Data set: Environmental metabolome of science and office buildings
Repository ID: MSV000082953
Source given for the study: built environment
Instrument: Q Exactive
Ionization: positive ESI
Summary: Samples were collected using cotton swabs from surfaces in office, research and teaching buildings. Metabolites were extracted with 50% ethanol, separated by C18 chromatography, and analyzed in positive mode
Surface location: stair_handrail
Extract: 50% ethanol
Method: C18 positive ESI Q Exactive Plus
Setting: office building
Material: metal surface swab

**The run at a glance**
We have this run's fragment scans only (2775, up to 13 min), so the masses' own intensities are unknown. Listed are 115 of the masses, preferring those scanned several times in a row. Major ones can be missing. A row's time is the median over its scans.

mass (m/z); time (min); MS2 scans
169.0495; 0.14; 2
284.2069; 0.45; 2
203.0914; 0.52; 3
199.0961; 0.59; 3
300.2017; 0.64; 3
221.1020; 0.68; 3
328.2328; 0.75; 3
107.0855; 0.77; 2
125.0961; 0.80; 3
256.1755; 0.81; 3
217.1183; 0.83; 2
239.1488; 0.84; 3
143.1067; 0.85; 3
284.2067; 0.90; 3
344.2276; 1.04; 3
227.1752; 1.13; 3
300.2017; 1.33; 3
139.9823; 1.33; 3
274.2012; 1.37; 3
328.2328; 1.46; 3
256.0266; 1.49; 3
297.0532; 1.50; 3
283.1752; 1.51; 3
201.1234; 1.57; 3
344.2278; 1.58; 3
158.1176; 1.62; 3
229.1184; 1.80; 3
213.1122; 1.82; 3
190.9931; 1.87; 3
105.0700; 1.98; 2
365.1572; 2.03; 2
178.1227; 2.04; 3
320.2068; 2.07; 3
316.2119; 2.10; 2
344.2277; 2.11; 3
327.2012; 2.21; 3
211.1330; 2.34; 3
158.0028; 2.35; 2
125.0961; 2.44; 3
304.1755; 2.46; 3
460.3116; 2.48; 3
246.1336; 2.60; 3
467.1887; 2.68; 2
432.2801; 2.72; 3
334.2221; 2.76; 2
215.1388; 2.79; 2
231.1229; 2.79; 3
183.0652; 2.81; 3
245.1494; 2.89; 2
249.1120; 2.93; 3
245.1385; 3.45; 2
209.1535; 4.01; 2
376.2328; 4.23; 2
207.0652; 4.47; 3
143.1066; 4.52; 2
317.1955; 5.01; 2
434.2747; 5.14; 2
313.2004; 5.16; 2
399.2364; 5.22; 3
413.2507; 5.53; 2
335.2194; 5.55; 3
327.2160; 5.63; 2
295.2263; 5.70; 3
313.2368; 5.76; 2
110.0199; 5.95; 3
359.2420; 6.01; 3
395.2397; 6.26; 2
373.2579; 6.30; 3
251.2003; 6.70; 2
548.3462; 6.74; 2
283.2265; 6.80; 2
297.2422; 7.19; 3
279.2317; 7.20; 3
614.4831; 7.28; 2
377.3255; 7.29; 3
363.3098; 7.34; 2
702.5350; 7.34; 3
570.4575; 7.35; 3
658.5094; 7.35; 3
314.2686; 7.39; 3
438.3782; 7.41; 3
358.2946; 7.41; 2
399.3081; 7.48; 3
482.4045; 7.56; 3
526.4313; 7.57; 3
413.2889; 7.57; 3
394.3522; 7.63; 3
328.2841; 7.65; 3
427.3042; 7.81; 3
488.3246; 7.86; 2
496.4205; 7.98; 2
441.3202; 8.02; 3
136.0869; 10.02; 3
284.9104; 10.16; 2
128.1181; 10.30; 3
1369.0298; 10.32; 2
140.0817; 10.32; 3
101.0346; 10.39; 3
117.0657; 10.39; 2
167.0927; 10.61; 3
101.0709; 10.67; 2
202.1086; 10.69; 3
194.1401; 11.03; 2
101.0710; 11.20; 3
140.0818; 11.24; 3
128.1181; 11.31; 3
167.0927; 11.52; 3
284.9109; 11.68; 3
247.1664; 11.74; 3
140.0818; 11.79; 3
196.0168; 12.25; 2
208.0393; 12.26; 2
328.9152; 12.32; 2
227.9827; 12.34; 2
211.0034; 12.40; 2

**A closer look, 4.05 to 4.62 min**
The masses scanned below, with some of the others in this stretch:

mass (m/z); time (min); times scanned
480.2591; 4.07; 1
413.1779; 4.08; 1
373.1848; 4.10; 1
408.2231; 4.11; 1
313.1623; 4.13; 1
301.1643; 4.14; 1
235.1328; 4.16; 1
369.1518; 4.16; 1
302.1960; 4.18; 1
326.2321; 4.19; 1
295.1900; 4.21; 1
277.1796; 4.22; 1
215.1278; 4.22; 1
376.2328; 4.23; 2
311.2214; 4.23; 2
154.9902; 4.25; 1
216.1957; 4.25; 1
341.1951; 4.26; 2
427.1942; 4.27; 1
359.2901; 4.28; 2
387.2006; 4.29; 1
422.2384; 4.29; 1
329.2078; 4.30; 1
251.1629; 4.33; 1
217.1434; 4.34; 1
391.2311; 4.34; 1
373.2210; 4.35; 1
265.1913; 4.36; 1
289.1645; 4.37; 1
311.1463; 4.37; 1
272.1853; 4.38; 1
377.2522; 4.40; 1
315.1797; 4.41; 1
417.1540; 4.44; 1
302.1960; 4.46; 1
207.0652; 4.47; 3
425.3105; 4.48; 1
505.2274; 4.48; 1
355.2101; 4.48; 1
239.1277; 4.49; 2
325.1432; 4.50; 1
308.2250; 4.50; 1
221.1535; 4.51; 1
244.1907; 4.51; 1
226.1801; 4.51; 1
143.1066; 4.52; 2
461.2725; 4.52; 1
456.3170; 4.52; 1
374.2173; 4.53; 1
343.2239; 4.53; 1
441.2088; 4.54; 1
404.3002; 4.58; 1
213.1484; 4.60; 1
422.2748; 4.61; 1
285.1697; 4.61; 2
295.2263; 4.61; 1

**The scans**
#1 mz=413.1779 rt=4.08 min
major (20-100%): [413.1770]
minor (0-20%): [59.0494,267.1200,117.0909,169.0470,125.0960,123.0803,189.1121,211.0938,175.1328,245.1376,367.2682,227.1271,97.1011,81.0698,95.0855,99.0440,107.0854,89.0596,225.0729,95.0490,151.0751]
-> Ion C18H30NaO9+, likely [M+Na]+ of C18H30O9; structure open.
Annotated peaks: 59.0494 C3H7O+; 81.0698 C6H9+; 89.0596 C4H9O2+; 95.0490 C6H7O+; 95.0855 C7H11+; 97.1011 C7H13+; 99.0440 C5H7O2+; 107.0854 C8H11+; 117.0909 C6H13O2+; 123.0803 C8H11O+; 125.0960 C8H13O+; 151.0751 C9H11O2+; 169.0470 C6H10NaO4+; 175.1328 C9H19O3+; 189.1121 C9H17O4+; 211.0938 C9H16NaO4+; 225.0729 C9H14NaO5+; 227.1271 C12H19O4+; 245.1376 C12H21O5+; 267.1200 C12H20NaO5+; 413.1770 C18H30NaO9+ (precursor)

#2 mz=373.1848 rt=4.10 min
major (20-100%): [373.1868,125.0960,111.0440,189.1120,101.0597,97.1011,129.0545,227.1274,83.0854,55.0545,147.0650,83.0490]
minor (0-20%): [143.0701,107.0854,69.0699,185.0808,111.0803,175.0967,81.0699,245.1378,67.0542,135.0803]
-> Best ion formula, uncertain: C18H29O8+. This scan alone may not settle the call.
Annotated peaks: 55.0545 C4H7+; 67.0542 C5H7+; 69.0699 C5H9+; 81.0699 C6H9+; 83.0490 C5H7O+; 83.0854 C6H11+; 97.1011 C7H13+; 101.0597 C5H9O2+; 107.0854 C8H11+; 111.0440 C6H7O2+; 111.0803 C7H11O+; 125.0960 C8H13O+; 129.0545 C6H9O3+; 135.0803 C9H11O+; 143.0701 C7H11O3+; 147.0650 C6H11O4+; 175.0967 C8H15O4+; 185.0808 C9H13O4+; 189.1120 C9H17O4+; 227.1274 C12H19O4+; 245.1378 C12H21O5+; 373.1868 C18H29O8+ (precursor)

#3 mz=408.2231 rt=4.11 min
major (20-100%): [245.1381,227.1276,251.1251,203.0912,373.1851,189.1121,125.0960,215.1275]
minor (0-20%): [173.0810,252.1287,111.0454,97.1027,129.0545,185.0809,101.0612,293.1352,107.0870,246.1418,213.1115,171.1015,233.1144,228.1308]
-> Comes out with scan 1, and together they fit one molecule, C18H30O9, as [M+Na]+ there and [M+NH4]+ here. That would make the ion C18H34NO9+.
Annotated peaks: 125.0960 C8H13O+; 129.0545 C6H9O3+; 171.1015 C9H15O3+; 173.0810 C8H13O4+; 185.0809 C9H13O4+; 189.1121 C9H17O4+; 203.0912 C9H15O5+; 213.1115 C11H17O4+; 215.1275 C11H19O4+; 227.1276 C12H19O4+; 245.1381 C12H21O5+; 373.1851 C18H29O8+

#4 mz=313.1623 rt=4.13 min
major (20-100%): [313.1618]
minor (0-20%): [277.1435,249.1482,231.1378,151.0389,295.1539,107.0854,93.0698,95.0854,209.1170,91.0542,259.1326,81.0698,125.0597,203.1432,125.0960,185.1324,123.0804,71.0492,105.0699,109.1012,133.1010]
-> Best ion formula, uncertain: C14H26NaO6+. Another ion of the same compound would help confirm this.
Annotated peaks: 71.0492 C4H7O+; 81.0698 C6H9+; 91.0542 C7H7+; 93.0698 C7H9+; 95.0854 C7H11+; 105.0699 C8H9+; 107.0854 C8H11+; 109.1012 C8H13+; 123.0804 C8H11O+; 125.0597 C7H9O2+; 125.0960 C8H13O+; 133.1010 C10H13+; 151.0389 C8H7O3+; 209.1170 C12H17O3+; 313.1618 C14H26NaO6+ (precursor)

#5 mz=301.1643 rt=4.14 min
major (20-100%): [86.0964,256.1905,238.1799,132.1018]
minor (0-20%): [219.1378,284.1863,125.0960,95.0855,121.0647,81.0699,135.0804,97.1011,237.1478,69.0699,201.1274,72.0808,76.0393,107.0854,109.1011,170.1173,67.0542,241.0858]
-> Mass differences fit CH2O2 + H2O to 237.1478. Low-mass fragments fit 170.1173 C9H16NO2+, 135.0804 C9H11O+, 132.1018 C6H14NO2+, 125.0960 C8H13O+, 121.0647 C8H9O+, 109.1011 C8H13+, 107.0854 C8H11+, 97.1011 C7H13+, 95.0855 C7H11+, 86.0964 C5H12N+, 81.0699 C6H9+, 76.0393 C2H6NO2+, 72.0808 C4H10N+, 69.0699 C5H9+, 67.0542 C5H7+. Possible markers: 86.0964 (leucine or isoleucine immonium). No formula scored well. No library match.

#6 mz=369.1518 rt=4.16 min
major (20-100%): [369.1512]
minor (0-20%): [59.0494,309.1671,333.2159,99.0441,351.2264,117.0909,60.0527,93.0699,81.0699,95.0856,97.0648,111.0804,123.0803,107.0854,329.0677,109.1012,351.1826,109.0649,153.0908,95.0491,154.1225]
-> Low-mass fragments fit 154.1225 C9H16NO+, 123.0803 C8H11O+, 117.0909 C6H13O2+, 111.0804 C7H11O+, 109.1012 C8H13+, 109.0649 C7H9O+, 107.0854 C8H11+, 99.0441 C5H7O2+, 97.0648 C6H9O+, 95.0856 C7H11+, 95.0491 C6H7O+, 93.0699 C7H9+, 81.0699 C6H9+, 59.0494 C3H7O+. No formula scored well. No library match.

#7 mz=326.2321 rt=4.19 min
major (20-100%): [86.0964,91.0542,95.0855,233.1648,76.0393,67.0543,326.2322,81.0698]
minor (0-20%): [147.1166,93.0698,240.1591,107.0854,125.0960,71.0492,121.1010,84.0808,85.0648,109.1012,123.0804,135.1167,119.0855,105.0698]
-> Tentatively the lipid FA 16:2;O amide of glycine (C18H31NO4, [M+H]+).
Annotated peaks: 67.0543 C5H7+; 71.0492 C4H7O+; 76.0393 C2H6NO2+; 81.0698 C6H9+; 84.0808 C5H10N+; 85.0648 C5H9O+; 86.0964 C5H12N+; 91.0542 C7H7+; 93.0698 C7H9+; 95.0855 C7H11+; 105.0698 C8H9+; 107.0854 C8H11+; 109.1012 C8H13+; 119.0855 C9H11+; 121.1010 C9H13+; 123.0804 C8H11O+; 125.0960 C8H13O+; 135.1167 C10H15+; 147.1166 C11H15+; 240.1591 C13H22NO3+; 326.2322 C18H32NO4+ (precursor)

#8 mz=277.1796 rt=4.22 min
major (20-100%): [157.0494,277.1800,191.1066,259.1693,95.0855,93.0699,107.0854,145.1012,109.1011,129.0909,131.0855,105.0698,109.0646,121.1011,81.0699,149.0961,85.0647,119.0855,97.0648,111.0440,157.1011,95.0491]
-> The ion is C17H25O3+.
Annotated peaks: 81.0699 C6H9+; 85.0647 C5H9O+; 93.0699 C7H9+; 95.0491 C6H7O+; 95.0855 C7H11+; 97.0648 C6H9O+; 105.0698 C8H9+; 107.0854 C8H11+; 109.0646 C7H9O+; 109.1011 C8H13+; 111.0440 C6H7O2+; 119.0855 C9H11+; 121.1011 C9H13+; 129.0909 C7H13O2+; 131.0855 C10H11+; 145.1012 C11H13+; 149.0961 C10H13O+; 157.1011 C12H13+; 191.1066 C12H15O2+; 259.1693 C17H23O2+; 277.1800 C17H25O3+ (precursor)

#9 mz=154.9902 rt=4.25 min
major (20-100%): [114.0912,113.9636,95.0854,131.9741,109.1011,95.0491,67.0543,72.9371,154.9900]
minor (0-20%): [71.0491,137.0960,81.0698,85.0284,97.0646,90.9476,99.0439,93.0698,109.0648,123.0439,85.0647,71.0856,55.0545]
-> Probably not a sample metabolite as such: iron adduct ion, FeC4H7N2O+. This scan alone may not settle the call.

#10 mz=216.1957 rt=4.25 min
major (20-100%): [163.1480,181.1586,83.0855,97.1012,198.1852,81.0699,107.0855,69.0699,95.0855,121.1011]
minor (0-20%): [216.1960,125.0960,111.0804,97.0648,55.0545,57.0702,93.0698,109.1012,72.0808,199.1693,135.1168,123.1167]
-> The ion is C12H26NO2+.
Annotated peaks: 55.0545 C4H7+; 57.0702 C4H9+; 69.0699 C5H9+; 72.0808 C4H10N+; 81.0699 C6H9+; 83.0855 C6H11+; 93.0698 C7H9+; 95.0855 C7H11+; 97.0648 C6H9O+; 97.1012 C7H13+; 107.0855 C8H11+; 109.1012 C8H13+; 111.0804 C7H11O+; 121.1011 C9H13+; 123.1167 C9H15+; 135.1168 C10H15+; 163.1480 C12H19+; 181.1586 C12H21O+; 198.1852 C12H24NO+; 199.1693 C12H23O2+; 216.1960 C12H26NO2+ (precursor)

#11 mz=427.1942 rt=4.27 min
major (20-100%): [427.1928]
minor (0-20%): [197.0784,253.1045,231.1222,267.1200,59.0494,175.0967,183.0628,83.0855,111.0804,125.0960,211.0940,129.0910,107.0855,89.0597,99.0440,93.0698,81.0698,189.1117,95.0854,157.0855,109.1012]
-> Best ion formula, uncertain: C19H32NaO9+.
Annotated peaks: 59.0494 C3H7O+; 81.0698 C6H9+; 83.0855 C6H11+; 89.0597 C4H9O2+; 93.0698 C7H9+; 95.0854 C7H11+; 99.0440 C5H7O2+; 107.0855 C8H11+; 109.1012 C8H13+; 111.0804 C7H11O+; 125.0960 C8H13O+; 129.0910 C7H13O2+; 157.0855 C8H13O3+; 175.0967 C8H15O4+; 183.0628 C7H12NaO4+; 189.1117 C9H17O4+; 197.0784 C8H14NaO4+; 211.0940 C9H16NaO4+; 231.1222 C11H19O5+; 253.1045 C11H18NaO5+; 267.1200 C12H20NaO5+; 427.1928 C19H32NaO9+ (precursor)

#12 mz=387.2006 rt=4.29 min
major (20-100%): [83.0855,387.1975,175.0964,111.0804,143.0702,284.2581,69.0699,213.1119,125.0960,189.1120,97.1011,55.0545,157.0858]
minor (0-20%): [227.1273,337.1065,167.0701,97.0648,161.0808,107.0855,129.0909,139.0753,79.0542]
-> Candidate ion formulas, none certain: C19H31O8+ 0.88. If C19H31O8+: peaks explained: 227.1273 C12H19O4+, 213.1119 C11H17O4+, 189.1120 C9H17O4+, 175.0964 C8H15O4+, 167.0701 C9H11O3+, 161.0808 C7H13O4+, 157.0858 C8H13O3+, 143.0702 C7H11O3+, 139.0753 C8H11O2+, 129.0909 C7H13O2+, 125.0960 C8H13O+, 111.0804 C7H11O+, 107.0855 C8H11+, 97.1011 C7H13+, 97.0648 C6H9O+, 83.0855 C6H11+, 79.0542 C6H7+, 69.0699 C5H9+, 55.0545 C4H7+. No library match.

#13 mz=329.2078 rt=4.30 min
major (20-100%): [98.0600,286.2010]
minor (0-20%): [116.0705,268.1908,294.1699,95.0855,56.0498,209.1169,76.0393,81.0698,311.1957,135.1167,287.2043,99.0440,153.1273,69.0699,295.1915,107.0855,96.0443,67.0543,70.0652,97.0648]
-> Mass differences fit H2O + NH3 to 294.1699, HNCO to 286.2010. Candidate ion formulas, none certain: C16H29N2O5+ 0.60. Top candidate: [M+H]+ of C16H28N2O5. If C16H29N2O5+: assigned product ions: 311.1957 C16H27N2O4+, 294.1699 C16H24NO4+, 286.2010 C15H28NO4+, 268.1908 C15H26NO3+, 209.1169 C12H17O3+, 153.1273 C10H17O+, 135.1167 C10H15+, 116.0705 C5H10NO2+, 107.0855 C8H11+, 99.0440 C5H7O2+, 98.0600 C5H8NO+, 97.0648 C6H9O+, 96.0443 C5H6NO+, 95.0855 C7H11+, 81.0698 C6H9+, 76.0393 C2H6NO2+, 70.0652 C4H8N+, 69.0699 C5H9+, 67.0543 C5H7+, 56.0498 C3H6N+. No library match.

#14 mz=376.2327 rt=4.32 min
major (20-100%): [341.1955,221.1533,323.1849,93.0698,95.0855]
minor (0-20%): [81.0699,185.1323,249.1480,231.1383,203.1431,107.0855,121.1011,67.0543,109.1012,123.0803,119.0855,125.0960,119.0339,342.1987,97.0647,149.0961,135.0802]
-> Ion C18H34NO7+, likely [M+NH4]+ of C18H30O7; structure open. This scan alone may not settle the call.
Annotated peaks: 67.0543 C5H7+; 81.0699 C6H9+; 93.0698 C7H9+; 95.0855 C7H11+; 97.0647 C6H9O+; 107.0855 C8H11+; 109.1012 C8H13+; 119.0339 C4H7O4+; 119.0855 C9H11+; 121.1011 C9H13+; 123.0803 C8H11O+; 125.0960 C8H13O+; 135.0802 C9H11O+; 149.0961 C10H13O+; 185.1323 C14H17+; 203.1431 C14H19O+; 231.1383 C15H19O2+; 249.1480 C15H21O3+; 323.1849 C18H27O5+; 341.1955 C18H29O6+

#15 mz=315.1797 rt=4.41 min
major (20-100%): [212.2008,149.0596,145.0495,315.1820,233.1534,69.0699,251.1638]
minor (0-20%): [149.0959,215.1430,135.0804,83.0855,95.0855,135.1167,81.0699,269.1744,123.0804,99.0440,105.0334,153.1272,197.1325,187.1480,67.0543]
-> Ion C16H27O6+, likely [M+H]+ of C16H26O6; structure open.
Annotated peaks: 67.0543 C5H7+; 69.0699 C5H9+; 81.0699 C6H9+; 83.0855 C6H11+; 95.0855 C7H11+; 99.0440 C5H7O2+; 105.0334 C7H5O+; 123.0804 C8H11O+; 135.0804 C9H11O+; 135.1167 C10H15+; 145.0495 C6H9O4+; 149.0596 C9H9O2+; 149.0959 C10H13O+; 153.1272 C10H17O+; 187.1480 C14H19+; 197.1325 C15H17+; 215.1430 C15H19O+; 233.1534 C15H21O2+; 251.1638 C15H23O3+; 269.1744 C15H25O4+; 315.1820 C16H27O6+ (precursor)

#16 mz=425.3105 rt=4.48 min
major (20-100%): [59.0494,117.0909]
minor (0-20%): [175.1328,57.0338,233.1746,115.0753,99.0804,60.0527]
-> C21H44O8, seen as [M+H]+. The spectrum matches PPG (7), CC(O)COC(C)COC(C)COC(C)COC(C)COC(C)COC(C)CO (MSI level 2).
Annotated peaks: 57.0338 C3H5O+; 59.0494 C3H7O+; 99.0804 C6H11O+; 115.0753 C6H11O2+; 117.0909 C6H13O2+; 175.1328 C9H19O3+; 233.1746 C12H25O4+

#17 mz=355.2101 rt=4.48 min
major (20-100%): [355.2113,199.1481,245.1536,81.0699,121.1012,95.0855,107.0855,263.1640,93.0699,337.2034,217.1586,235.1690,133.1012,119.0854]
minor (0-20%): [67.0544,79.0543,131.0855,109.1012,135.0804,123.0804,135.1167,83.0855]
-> Low-mass fragments fit 135.1167 C10H15+, 135.0804 C9H11O+, 133.1012 C10H13+, 131.0855 C10H11+, 123.0804 C8H11O+, 121.1012 C9H13+, 119.0854 C9H11+, 109.1012 C8H13+, 107.0855 C8H11+, 95.0855 C7H11+, 93.0699 C7H9+, 83.0855 C6H11+, 81.0699 C6H9+, 79.0543 C6H7+, 67.0544 C5H7+. No formula scored well. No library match.

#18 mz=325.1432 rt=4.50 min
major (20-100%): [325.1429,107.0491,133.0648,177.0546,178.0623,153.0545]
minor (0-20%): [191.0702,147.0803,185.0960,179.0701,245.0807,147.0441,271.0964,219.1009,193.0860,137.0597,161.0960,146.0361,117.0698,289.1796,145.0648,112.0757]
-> The ion is C20H21O4+.
Annotated peaks: 107.0491 C7H7O+; 117.0698 C9H9+; 133.0648 C9H9O+; 137.0597 C8H9O2+; 145.0648 C10H9O+; 146.0361 C9H6O2+•; 147.0441 C9H7O2+; 147.0803 C10H11O+; 153.0545 C8H9O3+; 161.0960 C11H13O+; 177.0546 C10H9O3+; 178.0623 C10H10O3+•; 179.0701 C10H11O3+; 185.0960 C13H13O+; 191.0702 C11H11O3+; 193.0860 C11H13O3+; 219.1009 C13H15O3+; 245.0807 C14H13O4+; 271.0964 C16H15O4+; 325.1429 C20H21O4+ (precursor)

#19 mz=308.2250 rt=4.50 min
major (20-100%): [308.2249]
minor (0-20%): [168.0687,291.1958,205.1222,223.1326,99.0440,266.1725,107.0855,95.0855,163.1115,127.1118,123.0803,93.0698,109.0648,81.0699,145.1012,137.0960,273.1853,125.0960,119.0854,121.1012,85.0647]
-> Low-mass fragments fit 107.0855 C8H11+, 99.0440 C5H7O2+, 95.0855 C7H11+, 93.0698 C7H9+, 85.0647 C5H9O+, 81.0699 C6H9+. No formula scored well. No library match.

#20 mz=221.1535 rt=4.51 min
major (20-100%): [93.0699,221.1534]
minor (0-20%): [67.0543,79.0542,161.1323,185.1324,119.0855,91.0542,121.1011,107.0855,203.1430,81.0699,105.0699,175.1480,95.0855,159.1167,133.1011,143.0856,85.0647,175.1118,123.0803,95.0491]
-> The ion is C14H21O2+.
Annotated peaks: 67.0543 C5H7+; 79.0542 C6H7+; 81.0699 C6H9+; 85.0647 C5H9O+; 91.0542 C7H7+; 93.0699 C7H9+; 95.0491 C6H7O+; 95.0855 C7H11+; 105.0699 C8H9+; 107.0855 C8H11+; 119.0855 C9H11+; 121.1011 C9H13+; 123.0803 C8H11O+; 133.1011 C10H13+; 143.0856 C11H11+; 159.1167 C12H15+; 161.1323 C12H17+; 175.1118 C12H15O+; 175.1480 C13H19+; 185.1324 C14H17+; 203.1430 C14H19O+; 221.1534 C14H21O2+ (precursor)

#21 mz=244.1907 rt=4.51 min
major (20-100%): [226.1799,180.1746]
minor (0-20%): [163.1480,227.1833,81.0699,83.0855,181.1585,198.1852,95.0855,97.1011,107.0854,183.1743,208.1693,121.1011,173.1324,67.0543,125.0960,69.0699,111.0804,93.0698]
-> Ion C13H26NO3+, likely [M+H]+ of C13H25NO3; structure open. Likely class: Fatty Acyls.
Structure candidates for C13H25NO3 [M+H]+, most likely first: 21% 13-amino-13-oxotridecanoic acid, NC(=O)CCCCCCCCCCCC(=O)O (in silico); 79% not listed
Annotated peaks: 81.0699 C6H9+; 83.0855 C6H11+; 95.0855 C7H11+; 97.1011 C7H13+; 107.0854 C8H11+; 163.1480 C12H19+; 180.1746 C12H22N+; 181.1585 C12H21O+; 183.1743 C12H23O+; 198.1852 C12H24NO+; 226.1799 C13H24NO2+

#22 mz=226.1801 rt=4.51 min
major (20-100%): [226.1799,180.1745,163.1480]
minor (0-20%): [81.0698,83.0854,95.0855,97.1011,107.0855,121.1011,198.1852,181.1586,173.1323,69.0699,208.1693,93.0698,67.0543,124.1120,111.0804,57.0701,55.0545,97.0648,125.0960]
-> The ion is C13H24NO2+.
Annotated peaks: 55.0545 C4H7+; 57.0701 C4H9+; 67.0543 C5H7+; 69.0699 C5H9+; 81.0698 C6H9+; 83.0854 C6H11+; 93.0698 C7H9+; 95.0855 C7H11+; 97.0648 C6H9O+; 97.1011 C7H13+; 107.0855 C8H11+; 111.0804 C7H11O+; 121.1011 C9H13+; 124.1120 C8H14N+; 125.0960 C8H13O+; 163.1480 C12H19+; 173.1323 C13H17+; 180.1745 C12H22N+; 181.1586 C12H21O+; 198.1852 C12H24NO+; 208.1693 C13H22NO+; 226.1799 C13H24NO2+ (precursor)

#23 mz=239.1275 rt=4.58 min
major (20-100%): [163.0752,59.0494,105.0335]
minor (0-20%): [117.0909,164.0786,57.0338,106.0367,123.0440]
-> Ion C13H19O4+, likely [M+H]+ of C13H18O4; structure open.
Structure candidates for C13H18O4 [M+H]+, most likely first: 14% 2-[2-(2-methoxyethoxy)ethoxy]-1-phenylethanone, COCCOCCOCC(=O)c1ccccc1; 9% 1-(2-hydroxypropoxy)propan-2-yl benzoate, CC(O)COCC(C)OC(=O)c1ccccc1; 77% not listed
Annotated peaks: 57.0338 C3H5O+; 59.0494 C3H7O+; 105.0335 C7H5O+; 117.0909 C6H13O2+; 163.0752 C10H11O2+

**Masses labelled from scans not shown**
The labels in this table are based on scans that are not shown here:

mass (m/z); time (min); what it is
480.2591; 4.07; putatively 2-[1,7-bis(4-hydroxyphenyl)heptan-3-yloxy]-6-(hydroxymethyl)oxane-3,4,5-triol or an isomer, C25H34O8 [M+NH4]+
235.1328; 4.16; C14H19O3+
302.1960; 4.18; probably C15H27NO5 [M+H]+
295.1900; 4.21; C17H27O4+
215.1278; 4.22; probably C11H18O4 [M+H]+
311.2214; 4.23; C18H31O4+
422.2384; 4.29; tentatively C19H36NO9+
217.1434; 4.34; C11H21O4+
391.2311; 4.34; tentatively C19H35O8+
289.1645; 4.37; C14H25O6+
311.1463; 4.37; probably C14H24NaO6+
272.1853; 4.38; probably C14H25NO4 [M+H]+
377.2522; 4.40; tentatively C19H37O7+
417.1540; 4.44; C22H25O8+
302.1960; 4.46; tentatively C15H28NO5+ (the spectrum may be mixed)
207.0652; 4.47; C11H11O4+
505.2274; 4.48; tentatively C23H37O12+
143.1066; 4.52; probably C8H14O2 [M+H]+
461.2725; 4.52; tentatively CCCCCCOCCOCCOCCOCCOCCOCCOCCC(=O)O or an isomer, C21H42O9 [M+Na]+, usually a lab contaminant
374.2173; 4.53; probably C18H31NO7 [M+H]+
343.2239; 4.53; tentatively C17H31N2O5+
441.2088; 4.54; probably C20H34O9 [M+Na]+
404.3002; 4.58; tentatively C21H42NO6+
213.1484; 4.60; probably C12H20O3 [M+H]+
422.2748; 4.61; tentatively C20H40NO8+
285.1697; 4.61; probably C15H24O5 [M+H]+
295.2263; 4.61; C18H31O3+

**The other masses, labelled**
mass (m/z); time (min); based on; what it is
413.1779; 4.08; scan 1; probably C18H30O9 [M+Na]+
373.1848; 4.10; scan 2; tentatively C18H29O8+
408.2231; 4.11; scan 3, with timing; probably [M+NH4]+ of the molecule that gives 413.1779 (C18H30O9)
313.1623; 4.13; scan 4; tentatively C14H26NaO6+
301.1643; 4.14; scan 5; unknown
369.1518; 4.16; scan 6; unknown
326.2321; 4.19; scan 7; tentatively FA 16:2;O amide of glycine, C18H31NO4 [M+H]+
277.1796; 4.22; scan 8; C17H25O3+
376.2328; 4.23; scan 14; probably C18H30O7 [M+NH4]+
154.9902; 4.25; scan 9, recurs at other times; probably an iron adduct ion (perhaps background, or a peak's tail)
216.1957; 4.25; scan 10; C12H26NO2+
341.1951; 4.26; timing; probably [M+H-H2O]+ of the molecule that gives 376.2328 (C18H30O7)
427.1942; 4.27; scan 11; tentatively C19H32NaO9+
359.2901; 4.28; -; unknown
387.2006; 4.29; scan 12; unknown
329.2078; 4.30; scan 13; unknown
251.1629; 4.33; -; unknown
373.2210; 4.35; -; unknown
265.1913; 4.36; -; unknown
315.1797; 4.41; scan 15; probably C16H26O6 [M+H]+
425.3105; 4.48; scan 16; putatively PPG (7), C21H44O8 [M+H]+, usually a lab contaminant
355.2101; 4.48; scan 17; unknown
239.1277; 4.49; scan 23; probably C13H18O4 [M+H]+
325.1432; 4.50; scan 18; C20H21O4+
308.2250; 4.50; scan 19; unknown
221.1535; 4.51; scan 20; C14H21O2+
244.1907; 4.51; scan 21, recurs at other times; probably C13H25NO3 [M+H]+ (perhaps background, or a peak's tail)
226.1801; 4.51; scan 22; C13H24NO2+
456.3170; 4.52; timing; probably [M+NH4]+ of the molecule that gives 461.2725 (tentatively CCCCCCOCCOCCOCCOCCOCCOCCOCCC(=O)O or an isomer), usually a lab contaminant

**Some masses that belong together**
- At 4.08 min, 2 masses probably come from one molecule, C18H30O9: 413.1779 [M+Na]+ and 408.2231 [M+NH4]+.
- At 4.23 min, 2 masses probably come from one molecule, C18H30O7: 376.2328 [M+NH4]+ and 341.1951 [M+H-H2O]+.
- At 4.52 min, 2 masses probably come from one molecule, tentatively CCCCCCOCCOCCOCCOCCOCCOCCOCCC(=O)O or an isomer (C21H42O9), usually a lab contaminant: 461.2725 [M+Na]+ and 456.3170 [M+NH4]+.